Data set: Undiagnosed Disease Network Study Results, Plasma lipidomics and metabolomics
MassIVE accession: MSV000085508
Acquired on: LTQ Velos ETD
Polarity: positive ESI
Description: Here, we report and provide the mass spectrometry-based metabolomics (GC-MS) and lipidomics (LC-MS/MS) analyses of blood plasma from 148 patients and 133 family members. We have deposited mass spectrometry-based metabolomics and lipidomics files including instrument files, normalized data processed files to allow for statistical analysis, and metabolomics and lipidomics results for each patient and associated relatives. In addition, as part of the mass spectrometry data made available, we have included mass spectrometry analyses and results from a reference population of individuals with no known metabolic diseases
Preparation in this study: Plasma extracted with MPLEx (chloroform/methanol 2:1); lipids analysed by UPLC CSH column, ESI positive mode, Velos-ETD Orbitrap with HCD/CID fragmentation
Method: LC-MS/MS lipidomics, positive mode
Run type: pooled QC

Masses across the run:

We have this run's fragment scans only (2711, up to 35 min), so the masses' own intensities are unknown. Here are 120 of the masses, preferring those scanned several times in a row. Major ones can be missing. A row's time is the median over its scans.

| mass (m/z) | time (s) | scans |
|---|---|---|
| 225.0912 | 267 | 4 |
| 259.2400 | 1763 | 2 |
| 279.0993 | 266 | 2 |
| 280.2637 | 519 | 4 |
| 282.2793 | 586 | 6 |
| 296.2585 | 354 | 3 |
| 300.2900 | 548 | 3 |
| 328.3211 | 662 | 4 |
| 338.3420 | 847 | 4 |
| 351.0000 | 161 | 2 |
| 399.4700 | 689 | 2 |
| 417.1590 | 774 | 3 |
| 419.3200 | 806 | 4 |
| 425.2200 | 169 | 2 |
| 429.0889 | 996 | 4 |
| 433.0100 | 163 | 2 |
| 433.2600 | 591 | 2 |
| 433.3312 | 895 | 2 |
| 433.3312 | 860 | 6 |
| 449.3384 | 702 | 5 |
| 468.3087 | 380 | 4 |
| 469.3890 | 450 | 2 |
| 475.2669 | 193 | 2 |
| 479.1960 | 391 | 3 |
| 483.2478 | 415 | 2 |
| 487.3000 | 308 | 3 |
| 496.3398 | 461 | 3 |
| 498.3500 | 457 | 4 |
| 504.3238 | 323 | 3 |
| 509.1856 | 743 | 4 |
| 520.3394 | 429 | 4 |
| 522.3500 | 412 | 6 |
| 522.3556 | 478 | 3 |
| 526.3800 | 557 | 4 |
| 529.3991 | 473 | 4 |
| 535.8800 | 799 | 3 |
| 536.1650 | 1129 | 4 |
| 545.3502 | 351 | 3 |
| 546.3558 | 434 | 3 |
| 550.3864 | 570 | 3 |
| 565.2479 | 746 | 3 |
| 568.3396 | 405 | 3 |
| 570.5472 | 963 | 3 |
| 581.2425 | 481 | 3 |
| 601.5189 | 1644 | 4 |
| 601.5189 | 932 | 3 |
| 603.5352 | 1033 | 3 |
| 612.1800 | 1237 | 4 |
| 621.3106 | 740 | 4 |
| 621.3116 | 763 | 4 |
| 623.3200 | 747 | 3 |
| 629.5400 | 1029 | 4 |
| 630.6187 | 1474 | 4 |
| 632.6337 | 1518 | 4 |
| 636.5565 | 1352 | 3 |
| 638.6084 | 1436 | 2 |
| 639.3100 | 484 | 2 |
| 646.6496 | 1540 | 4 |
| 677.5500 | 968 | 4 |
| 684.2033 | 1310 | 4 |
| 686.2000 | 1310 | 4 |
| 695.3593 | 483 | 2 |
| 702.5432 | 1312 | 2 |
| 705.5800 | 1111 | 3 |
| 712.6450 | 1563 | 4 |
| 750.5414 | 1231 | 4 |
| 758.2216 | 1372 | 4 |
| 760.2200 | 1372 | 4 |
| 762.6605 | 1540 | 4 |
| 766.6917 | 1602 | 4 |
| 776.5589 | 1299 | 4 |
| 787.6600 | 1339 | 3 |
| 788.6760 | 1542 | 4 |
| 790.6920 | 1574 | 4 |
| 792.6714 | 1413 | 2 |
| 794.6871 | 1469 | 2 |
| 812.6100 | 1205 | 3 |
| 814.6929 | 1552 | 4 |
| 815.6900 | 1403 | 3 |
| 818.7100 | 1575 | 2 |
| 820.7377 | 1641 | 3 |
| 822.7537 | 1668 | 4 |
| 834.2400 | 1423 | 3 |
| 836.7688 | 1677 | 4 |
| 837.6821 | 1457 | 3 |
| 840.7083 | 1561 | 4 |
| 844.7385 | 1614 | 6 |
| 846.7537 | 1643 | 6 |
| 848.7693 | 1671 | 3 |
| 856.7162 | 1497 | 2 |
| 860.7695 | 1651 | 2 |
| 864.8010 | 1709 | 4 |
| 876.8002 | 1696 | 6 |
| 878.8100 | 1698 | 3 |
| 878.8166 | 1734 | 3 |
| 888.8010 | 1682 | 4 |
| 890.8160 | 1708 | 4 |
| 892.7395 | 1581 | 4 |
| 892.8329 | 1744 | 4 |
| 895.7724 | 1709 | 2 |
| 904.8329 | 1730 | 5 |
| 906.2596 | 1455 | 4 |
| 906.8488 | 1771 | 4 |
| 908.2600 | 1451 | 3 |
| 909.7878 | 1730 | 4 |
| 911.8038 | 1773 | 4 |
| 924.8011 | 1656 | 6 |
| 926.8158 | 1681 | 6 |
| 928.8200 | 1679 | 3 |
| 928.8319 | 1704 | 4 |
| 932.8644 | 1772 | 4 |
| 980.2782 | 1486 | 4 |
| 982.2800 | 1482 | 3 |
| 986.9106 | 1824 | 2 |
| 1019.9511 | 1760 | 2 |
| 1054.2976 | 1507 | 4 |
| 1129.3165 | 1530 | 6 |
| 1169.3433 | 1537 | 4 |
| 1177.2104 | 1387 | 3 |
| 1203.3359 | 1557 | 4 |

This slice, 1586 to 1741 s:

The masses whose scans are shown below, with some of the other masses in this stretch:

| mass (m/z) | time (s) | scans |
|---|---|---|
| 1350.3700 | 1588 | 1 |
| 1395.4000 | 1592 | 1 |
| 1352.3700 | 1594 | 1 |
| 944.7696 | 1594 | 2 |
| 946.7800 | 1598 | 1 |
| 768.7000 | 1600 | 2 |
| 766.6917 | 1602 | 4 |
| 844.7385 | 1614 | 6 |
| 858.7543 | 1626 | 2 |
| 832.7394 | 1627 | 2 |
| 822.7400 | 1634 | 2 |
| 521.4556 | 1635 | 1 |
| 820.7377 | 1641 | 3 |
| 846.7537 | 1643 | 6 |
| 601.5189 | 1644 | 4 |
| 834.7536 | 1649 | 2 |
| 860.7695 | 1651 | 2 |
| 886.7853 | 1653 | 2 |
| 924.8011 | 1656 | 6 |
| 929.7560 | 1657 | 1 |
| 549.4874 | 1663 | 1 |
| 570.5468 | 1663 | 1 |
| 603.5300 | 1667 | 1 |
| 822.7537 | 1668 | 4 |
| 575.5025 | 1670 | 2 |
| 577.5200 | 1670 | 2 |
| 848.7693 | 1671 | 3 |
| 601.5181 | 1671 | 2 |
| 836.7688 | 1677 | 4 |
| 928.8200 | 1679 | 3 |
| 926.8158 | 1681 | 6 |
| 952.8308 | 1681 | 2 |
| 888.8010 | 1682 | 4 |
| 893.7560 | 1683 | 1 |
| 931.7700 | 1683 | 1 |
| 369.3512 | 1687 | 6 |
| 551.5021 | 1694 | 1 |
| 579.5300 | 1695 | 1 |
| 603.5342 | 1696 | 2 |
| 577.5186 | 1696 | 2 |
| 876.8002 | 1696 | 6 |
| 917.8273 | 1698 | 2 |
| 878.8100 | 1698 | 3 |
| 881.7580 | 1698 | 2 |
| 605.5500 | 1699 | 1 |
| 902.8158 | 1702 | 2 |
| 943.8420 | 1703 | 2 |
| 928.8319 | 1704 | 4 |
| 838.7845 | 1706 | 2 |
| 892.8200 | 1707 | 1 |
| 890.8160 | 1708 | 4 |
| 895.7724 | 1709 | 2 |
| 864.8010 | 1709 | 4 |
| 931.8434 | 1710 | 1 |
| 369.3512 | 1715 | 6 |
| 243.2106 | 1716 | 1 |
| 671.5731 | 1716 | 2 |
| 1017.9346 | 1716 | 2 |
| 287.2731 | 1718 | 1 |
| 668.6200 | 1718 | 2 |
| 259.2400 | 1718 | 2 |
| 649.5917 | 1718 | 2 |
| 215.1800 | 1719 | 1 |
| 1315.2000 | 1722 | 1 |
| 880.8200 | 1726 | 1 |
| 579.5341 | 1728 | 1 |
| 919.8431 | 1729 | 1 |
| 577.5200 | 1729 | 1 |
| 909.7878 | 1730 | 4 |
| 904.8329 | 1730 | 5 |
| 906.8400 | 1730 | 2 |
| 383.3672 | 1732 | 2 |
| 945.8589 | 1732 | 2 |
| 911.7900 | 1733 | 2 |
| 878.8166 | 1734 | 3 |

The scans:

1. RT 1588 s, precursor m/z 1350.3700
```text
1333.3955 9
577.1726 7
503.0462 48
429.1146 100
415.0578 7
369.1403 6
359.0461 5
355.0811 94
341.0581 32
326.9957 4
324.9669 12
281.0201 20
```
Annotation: Reads as siloxane background ion. A better scan would help confirm this. (p = 0.93)

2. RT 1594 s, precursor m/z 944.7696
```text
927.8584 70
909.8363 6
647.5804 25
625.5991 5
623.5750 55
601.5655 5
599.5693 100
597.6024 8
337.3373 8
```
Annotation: Best ion formula, uncertain: C61H102NO6+. A better scan would help confirm this.

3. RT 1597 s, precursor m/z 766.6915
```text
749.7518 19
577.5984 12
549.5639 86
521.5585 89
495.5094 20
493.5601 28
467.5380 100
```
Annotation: Best ion formula, uncertain: C47H92NO6+. A better scan would help confirm this.

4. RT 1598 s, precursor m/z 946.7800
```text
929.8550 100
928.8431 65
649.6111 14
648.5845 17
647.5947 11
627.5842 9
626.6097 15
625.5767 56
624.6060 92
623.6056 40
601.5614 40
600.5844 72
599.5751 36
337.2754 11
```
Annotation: Best ion formula, uncertain: C61H104NO6+. A better scan would help confirm this. (p = 0.73)

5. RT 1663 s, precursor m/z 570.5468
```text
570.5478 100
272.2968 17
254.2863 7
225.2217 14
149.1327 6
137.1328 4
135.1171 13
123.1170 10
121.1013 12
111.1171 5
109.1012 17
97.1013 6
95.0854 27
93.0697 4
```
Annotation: Small ions: 135.1171 C10H15+, 123.1170 C9H15+, 121.1013 C9H13+, 109.1012 C8H13+, 95.0854 C7H11+.

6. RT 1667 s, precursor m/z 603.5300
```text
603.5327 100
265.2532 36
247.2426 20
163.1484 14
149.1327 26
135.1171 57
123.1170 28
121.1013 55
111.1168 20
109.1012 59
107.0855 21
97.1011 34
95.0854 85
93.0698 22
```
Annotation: Candidate ion formulas, none certain: C34H71N2O6+, score 0.60. Assuming C34H71N2O6+: fragments: 135.1171 C10H15+, 121.1013 C9H13+, 109.1012 C8H13+, 95.0854 C7H11+.

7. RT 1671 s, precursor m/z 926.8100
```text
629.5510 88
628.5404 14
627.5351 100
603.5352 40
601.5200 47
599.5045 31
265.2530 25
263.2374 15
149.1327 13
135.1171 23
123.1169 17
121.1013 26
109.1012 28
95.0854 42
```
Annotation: Assigned ions: 629.5510 C41H73O4+, 627.5351 C41H71O4+, 603.5352 C39H71O4+, 601.5200 C39H69O4+, 599.5045 C39H67O4+, 95.0854 C7H11+. Best ion formula, uncertain: C59H108NO6+.

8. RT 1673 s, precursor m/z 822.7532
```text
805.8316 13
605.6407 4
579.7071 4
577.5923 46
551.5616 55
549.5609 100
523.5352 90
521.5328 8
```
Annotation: Assigned product ions: 577.5923 C39H77O2+, 549.5609 C37H73O2+. Best ion formula, uncertain: C51H100NO6+. (p = 0.82)

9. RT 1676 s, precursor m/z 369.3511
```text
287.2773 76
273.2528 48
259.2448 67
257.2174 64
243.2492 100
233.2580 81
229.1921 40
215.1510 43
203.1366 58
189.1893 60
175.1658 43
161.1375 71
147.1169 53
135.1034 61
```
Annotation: Best ion formula, uncertain: C27H45+. A better scan would help confirm this. Some main peaks are unassigned, so the spectrum may be mixed.

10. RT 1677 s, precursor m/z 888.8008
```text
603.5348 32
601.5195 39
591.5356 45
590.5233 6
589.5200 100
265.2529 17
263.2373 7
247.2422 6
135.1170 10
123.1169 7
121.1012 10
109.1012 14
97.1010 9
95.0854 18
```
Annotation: Assigned ions: 603.5348 C39H71O4+, 601.5195 C39H69O4+, 591.5356 C38H71O4+, 589.5200 C38H69O4+. Lipid: TG 53:3 (C56H102O6, [M+NH4]+). Sum composition; the individual chains are not resolved.

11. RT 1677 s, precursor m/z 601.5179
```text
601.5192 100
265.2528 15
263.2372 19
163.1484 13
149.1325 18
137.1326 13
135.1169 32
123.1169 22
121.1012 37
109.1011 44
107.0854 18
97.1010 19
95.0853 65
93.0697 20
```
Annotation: Assigned ions: 109.1011 C8H13+, 95.0853 C7H11+. Ion C39H69O4+, likely [M+H-H2O]+ of C39H70O5; structure open. (p = 0.85)

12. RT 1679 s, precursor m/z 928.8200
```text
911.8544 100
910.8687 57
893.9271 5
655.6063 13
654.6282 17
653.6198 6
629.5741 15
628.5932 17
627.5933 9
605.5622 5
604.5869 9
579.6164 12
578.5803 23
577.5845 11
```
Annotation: Best ion formula, uncertain: C59H108NO6+. The selected precursor is its M+2 isotope peak.

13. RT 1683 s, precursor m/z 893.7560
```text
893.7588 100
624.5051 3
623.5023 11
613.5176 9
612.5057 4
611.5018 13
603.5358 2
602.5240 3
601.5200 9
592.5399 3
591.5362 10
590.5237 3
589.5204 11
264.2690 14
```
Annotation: Comes out with scan 10, and the two masses fit one molecule, C56H102O6, as [M+NH4]+ there and [M+Na]+ here. The ion is then C56H102NaO6+.

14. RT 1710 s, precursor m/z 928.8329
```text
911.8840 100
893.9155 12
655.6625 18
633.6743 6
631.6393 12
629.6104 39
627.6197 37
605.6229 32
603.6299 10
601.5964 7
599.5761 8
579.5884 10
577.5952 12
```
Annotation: Peaks explained: 629.6104 C39H81O5+, 605.6229 C41H81O2+. Best ion formula, uncertain: C59H110NO6+. (p = 0.84)

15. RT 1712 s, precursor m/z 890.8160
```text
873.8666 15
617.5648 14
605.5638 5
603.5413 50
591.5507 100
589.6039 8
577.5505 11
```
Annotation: Best ion formula, uncertain: C56H108NO6+.

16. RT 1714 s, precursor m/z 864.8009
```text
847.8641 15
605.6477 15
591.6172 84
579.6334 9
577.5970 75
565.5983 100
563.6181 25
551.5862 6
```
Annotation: Best ion formula, uncertain: C54H106NO6+. A better scan would help confirm this.

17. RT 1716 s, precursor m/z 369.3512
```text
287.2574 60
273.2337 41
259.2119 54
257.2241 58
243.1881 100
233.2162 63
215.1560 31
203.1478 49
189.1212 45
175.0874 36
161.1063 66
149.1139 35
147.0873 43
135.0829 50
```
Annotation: Composition C27H45+; not identified further. A better scan would help confirm this. Some main peaks are unassigned, so the spectrum may be mixed.

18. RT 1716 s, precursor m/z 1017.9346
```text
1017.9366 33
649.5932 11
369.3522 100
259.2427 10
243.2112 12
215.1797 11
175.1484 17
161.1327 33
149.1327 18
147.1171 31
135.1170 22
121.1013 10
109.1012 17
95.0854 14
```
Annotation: Small ions: 161.1327 C12H17+, 149.1327 C11H17+, 147.1171 C11H15+, 135.1170 C10H15+, 109.1012 C8H13+.

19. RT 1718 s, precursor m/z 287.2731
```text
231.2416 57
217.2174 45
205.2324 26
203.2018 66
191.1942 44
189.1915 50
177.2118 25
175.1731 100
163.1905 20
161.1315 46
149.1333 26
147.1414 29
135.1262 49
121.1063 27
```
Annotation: Composition C21H35+; not identified further. A better scan would help confirm this. Some main peaks are unassigned, so the spectrum may be mixed.

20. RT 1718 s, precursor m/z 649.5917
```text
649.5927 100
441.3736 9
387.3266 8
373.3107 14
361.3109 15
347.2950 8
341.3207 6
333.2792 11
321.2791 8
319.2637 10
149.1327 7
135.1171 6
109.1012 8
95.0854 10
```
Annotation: Assigned ions: 373.3107 C25H41O2+, 361.3109 C24H41O2+. A weak lead: CE 18:2, C45H76O2, [M+H]+. (p = 0.51)

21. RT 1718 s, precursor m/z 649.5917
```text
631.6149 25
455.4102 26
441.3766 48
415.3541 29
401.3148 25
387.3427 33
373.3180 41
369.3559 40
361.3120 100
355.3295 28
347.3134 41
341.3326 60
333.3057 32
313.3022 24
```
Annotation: A weak lead: CE 18:2, C45H76O2, [M+H]+.

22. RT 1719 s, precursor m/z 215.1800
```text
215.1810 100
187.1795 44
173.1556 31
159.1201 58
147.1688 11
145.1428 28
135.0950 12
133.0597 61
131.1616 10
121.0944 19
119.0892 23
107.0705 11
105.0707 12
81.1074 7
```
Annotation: Small ions: 105.0707 C8H9+.

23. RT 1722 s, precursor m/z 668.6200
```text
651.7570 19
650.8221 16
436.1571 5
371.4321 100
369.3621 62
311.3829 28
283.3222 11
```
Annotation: Best ion formula, uncertain: C41H82NO5+. A better scan would help confirm this.

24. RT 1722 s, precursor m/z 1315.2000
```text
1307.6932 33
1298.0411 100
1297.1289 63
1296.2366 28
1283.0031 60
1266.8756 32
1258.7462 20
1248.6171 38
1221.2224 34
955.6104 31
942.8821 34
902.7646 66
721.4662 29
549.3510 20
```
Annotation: Composition C90H156NO4+; not identified further. Another ion of the same compound would help confirm this.

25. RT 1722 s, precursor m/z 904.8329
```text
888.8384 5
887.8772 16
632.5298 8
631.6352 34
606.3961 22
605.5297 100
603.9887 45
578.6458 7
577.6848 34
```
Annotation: Best ion formula, uncertain: C57H110NO6+. Some main peaks are unassigned, so the spectrum may be mixed.

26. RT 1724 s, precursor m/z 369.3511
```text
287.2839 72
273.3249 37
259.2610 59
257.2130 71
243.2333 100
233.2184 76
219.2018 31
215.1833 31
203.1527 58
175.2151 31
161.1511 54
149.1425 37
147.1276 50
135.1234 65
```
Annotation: Composition C27H45+; not identified further. A better scan would help confirm this. Some main peaks are unassigned, so the spectrum may be mixed.

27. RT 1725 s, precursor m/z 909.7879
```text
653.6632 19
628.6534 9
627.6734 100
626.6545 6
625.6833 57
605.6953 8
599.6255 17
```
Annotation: Composition C57H106NaO6+; not identified further. A better scan would help confirm this.

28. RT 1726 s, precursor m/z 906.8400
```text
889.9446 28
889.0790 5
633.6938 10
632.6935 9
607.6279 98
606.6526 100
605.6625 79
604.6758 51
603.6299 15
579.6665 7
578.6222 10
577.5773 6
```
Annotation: Best ion formula, uncertain: C57H110NO6+. The selected precursor is its M+2 isotope peak. (p = 0.59)

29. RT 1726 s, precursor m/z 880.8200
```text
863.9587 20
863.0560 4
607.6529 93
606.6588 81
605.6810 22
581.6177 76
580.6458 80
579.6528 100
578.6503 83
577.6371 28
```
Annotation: Best ion formula, uncertain: C55H108NO6+. The selected precursor is its M+2 isotope peak.

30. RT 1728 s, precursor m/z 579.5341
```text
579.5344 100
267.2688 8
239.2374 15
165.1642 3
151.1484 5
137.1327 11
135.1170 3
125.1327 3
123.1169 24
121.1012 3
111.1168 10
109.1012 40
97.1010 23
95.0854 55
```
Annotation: Assigned product ions: 109.1012 C8H13+, 95.0854 C7H11+. Best ion formula, uncertain: C37H71O4+.

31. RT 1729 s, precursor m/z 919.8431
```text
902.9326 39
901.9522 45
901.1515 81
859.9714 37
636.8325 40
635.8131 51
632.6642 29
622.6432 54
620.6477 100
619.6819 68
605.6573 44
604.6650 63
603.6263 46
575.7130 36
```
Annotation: Best ion formula, uncertain: C57H111N2O6+. Another ion of the same compound would help confirm this.

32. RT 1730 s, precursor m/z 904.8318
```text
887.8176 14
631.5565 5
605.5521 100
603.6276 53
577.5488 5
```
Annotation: Best ion formula, uncertain: C57H110NO6+.

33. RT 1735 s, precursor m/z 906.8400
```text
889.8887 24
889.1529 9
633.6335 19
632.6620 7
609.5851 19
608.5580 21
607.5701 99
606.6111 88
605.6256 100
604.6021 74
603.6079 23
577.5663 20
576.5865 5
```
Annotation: Best ion formula, uncertain: C57H110NO6+. The selected precursor is its M+2 isotope peak.

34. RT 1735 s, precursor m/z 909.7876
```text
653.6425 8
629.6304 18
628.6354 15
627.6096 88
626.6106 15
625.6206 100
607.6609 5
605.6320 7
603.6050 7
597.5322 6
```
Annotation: Composition C57H106NaO6+; not identified further. A better scan would help confirm this.

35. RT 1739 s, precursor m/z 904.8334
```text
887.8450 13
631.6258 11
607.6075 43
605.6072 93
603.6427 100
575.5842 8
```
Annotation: Best ion formula, uncertain: C57H110NO6+. A better scan would help confirm this.

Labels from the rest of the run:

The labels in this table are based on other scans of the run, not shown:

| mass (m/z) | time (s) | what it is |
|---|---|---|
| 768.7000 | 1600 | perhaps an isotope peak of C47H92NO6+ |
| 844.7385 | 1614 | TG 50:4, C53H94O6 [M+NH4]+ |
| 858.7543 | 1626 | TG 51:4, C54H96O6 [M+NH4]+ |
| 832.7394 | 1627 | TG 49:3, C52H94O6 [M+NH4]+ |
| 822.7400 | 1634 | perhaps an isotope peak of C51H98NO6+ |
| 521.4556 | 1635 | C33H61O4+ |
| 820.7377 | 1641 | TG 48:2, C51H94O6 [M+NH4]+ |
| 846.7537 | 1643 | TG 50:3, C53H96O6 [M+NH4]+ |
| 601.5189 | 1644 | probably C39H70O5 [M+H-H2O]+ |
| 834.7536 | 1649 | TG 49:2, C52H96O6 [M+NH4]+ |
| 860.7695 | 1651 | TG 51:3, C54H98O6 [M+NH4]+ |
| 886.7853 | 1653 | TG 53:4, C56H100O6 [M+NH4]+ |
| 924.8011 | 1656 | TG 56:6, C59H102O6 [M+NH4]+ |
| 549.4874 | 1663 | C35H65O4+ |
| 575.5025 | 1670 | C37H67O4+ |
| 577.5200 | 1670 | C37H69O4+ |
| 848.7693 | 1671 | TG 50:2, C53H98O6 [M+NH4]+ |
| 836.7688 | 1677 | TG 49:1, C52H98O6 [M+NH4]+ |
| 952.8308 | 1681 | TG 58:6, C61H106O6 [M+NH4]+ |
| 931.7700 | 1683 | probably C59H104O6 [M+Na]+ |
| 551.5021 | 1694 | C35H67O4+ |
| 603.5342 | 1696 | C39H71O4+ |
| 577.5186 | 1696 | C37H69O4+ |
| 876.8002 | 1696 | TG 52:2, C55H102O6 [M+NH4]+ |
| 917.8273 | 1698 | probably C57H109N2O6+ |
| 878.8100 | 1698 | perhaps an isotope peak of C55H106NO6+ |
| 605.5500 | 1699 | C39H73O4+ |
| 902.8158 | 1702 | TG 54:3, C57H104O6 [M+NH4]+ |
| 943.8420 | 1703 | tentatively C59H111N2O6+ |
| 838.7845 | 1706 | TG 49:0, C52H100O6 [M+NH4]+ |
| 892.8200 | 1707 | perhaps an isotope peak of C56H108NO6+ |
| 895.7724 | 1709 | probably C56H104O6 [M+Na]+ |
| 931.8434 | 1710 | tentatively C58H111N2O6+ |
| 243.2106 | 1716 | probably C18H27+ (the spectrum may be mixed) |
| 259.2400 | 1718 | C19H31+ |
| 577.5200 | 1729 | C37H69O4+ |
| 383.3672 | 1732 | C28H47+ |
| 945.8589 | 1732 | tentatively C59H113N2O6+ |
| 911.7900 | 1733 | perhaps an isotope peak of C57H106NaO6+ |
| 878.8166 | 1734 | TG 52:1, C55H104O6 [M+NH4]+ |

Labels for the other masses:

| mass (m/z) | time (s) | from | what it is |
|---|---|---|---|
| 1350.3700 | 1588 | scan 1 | probably a siloxane background ion |
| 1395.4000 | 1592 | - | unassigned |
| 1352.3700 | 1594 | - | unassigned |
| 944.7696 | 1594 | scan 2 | tentatively C61H102NO6+ |
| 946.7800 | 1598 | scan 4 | tentatively C61H104NO6+ |
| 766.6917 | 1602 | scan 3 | tentatively C47H92NO6+ |
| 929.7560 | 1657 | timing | probably [M+Na]+ of the molecule that gives 924.8011 (TG 56:6) |
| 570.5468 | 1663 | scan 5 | unassigned |
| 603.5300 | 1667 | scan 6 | unassigned |
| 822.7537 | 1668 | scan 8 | tentatively C51H100NO6+ |
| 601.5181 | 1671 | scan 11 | probably C39H70O5 [M+H-H2O]+ |
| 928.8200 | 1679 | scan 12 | perhaps an isotope peak of C59H108NO6+ |
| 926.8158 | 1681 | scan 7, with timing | probably [M+NH4]+ of the molecule that gives 931.7700 (C59H104O6) |
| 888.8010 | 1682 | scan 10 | TG 53:3, C56H102O6 [M+NH4]+ |
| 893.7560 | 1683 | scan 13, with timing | probably [M+Na]+ of the molecule that gives 888.8010 (TG 53:3) |
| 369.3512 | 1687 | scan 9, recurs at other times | tentatively C27H45+ (the spectrum may be mixed) (perhaps background, or a peak's tail) |
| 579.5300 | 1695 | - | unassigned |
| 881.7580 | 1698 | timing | probably [M+Na]+ of the molecule that gives 876.8002 (TG 52:2) |
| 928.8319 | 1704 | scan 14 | tentatively C59H110NO6+ |
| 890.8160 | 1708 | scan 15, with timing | probably [M+NH4]+ of the molecule that gives 895.7724 (C56H104O6) |
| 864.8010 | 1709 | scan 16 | tentatively C54H106NO6+ |
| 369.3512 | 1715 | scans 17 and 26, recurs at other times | probably C27H45+ (the spectrum may be mixed) (perhaps background, or a peak's tail) |
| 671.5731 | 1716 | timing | probably [M+Na]+ of the molecule that gives 649.5917 (tentatively CE 18:2) |
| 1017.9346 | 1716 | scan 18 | unassigned |
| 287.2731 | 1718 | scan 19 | probably C21H35+ (the spectrum may be mixed) |
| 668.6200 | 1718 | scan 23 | tentatively C41H82NO5+ |
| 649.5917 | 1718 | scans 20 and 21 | tentatively CE 18:2, C45H76O2 [M+H]+ |
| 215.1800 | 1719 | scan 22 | unassigned |
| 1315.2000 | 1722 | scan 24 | probably C90H156NO4+ |
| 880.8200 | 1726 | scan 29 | perhaps an isotope peak of C55H108NO6+ |
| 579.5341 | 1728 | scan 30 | tentatively C37H71O4+ |
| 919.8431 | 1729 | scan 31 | tentatively C57H111N2O6+ |
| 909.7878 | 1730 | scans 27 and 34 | probably C57H106NaO6+ |
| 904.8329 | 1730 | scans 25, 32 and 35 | tentatively C57H110NO6+ (the spectrum may be mixed) |
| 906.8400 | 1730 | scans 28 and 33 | perhaps an isotope peak of C57H110NO6+ |

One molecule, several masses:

- At 1656 s, 2 masses probably come from one molecule, TG 56:6 (C59H102O6): 924.8011 [M+NH4]+ and 929.7560 [M+Na]+.
- At 1682 s, 2 masses probably come from one molecule, TG 53:3 (C56H102O6): 888.8010 [M+NH4]+ and 893.7560 [M+Na]+.
- At 1683 s, 2 masses probably come from one molecule, C59H104O6: 931.7700 [M+Na]+ and 926.8158 [M+NH4]+.
- At 1696 s, 2 masses probably come from one molecule, TG 52:2 (C55H102O6): 876.8002 [M+NH4]+ and 881.7580 [M+Na]+.
- At 1709 s, 2 masses probably come from one molecule, C56H104O6: 895.7724 [M+Na]+ and 890.8160 [M+NH4]+.
- At 1718 s, 2 masses probably come from one molecule, tentatively CE 18:2 (C45H76O2): 649.5917 [M+H]+ and 671.5731 [M+Na]+.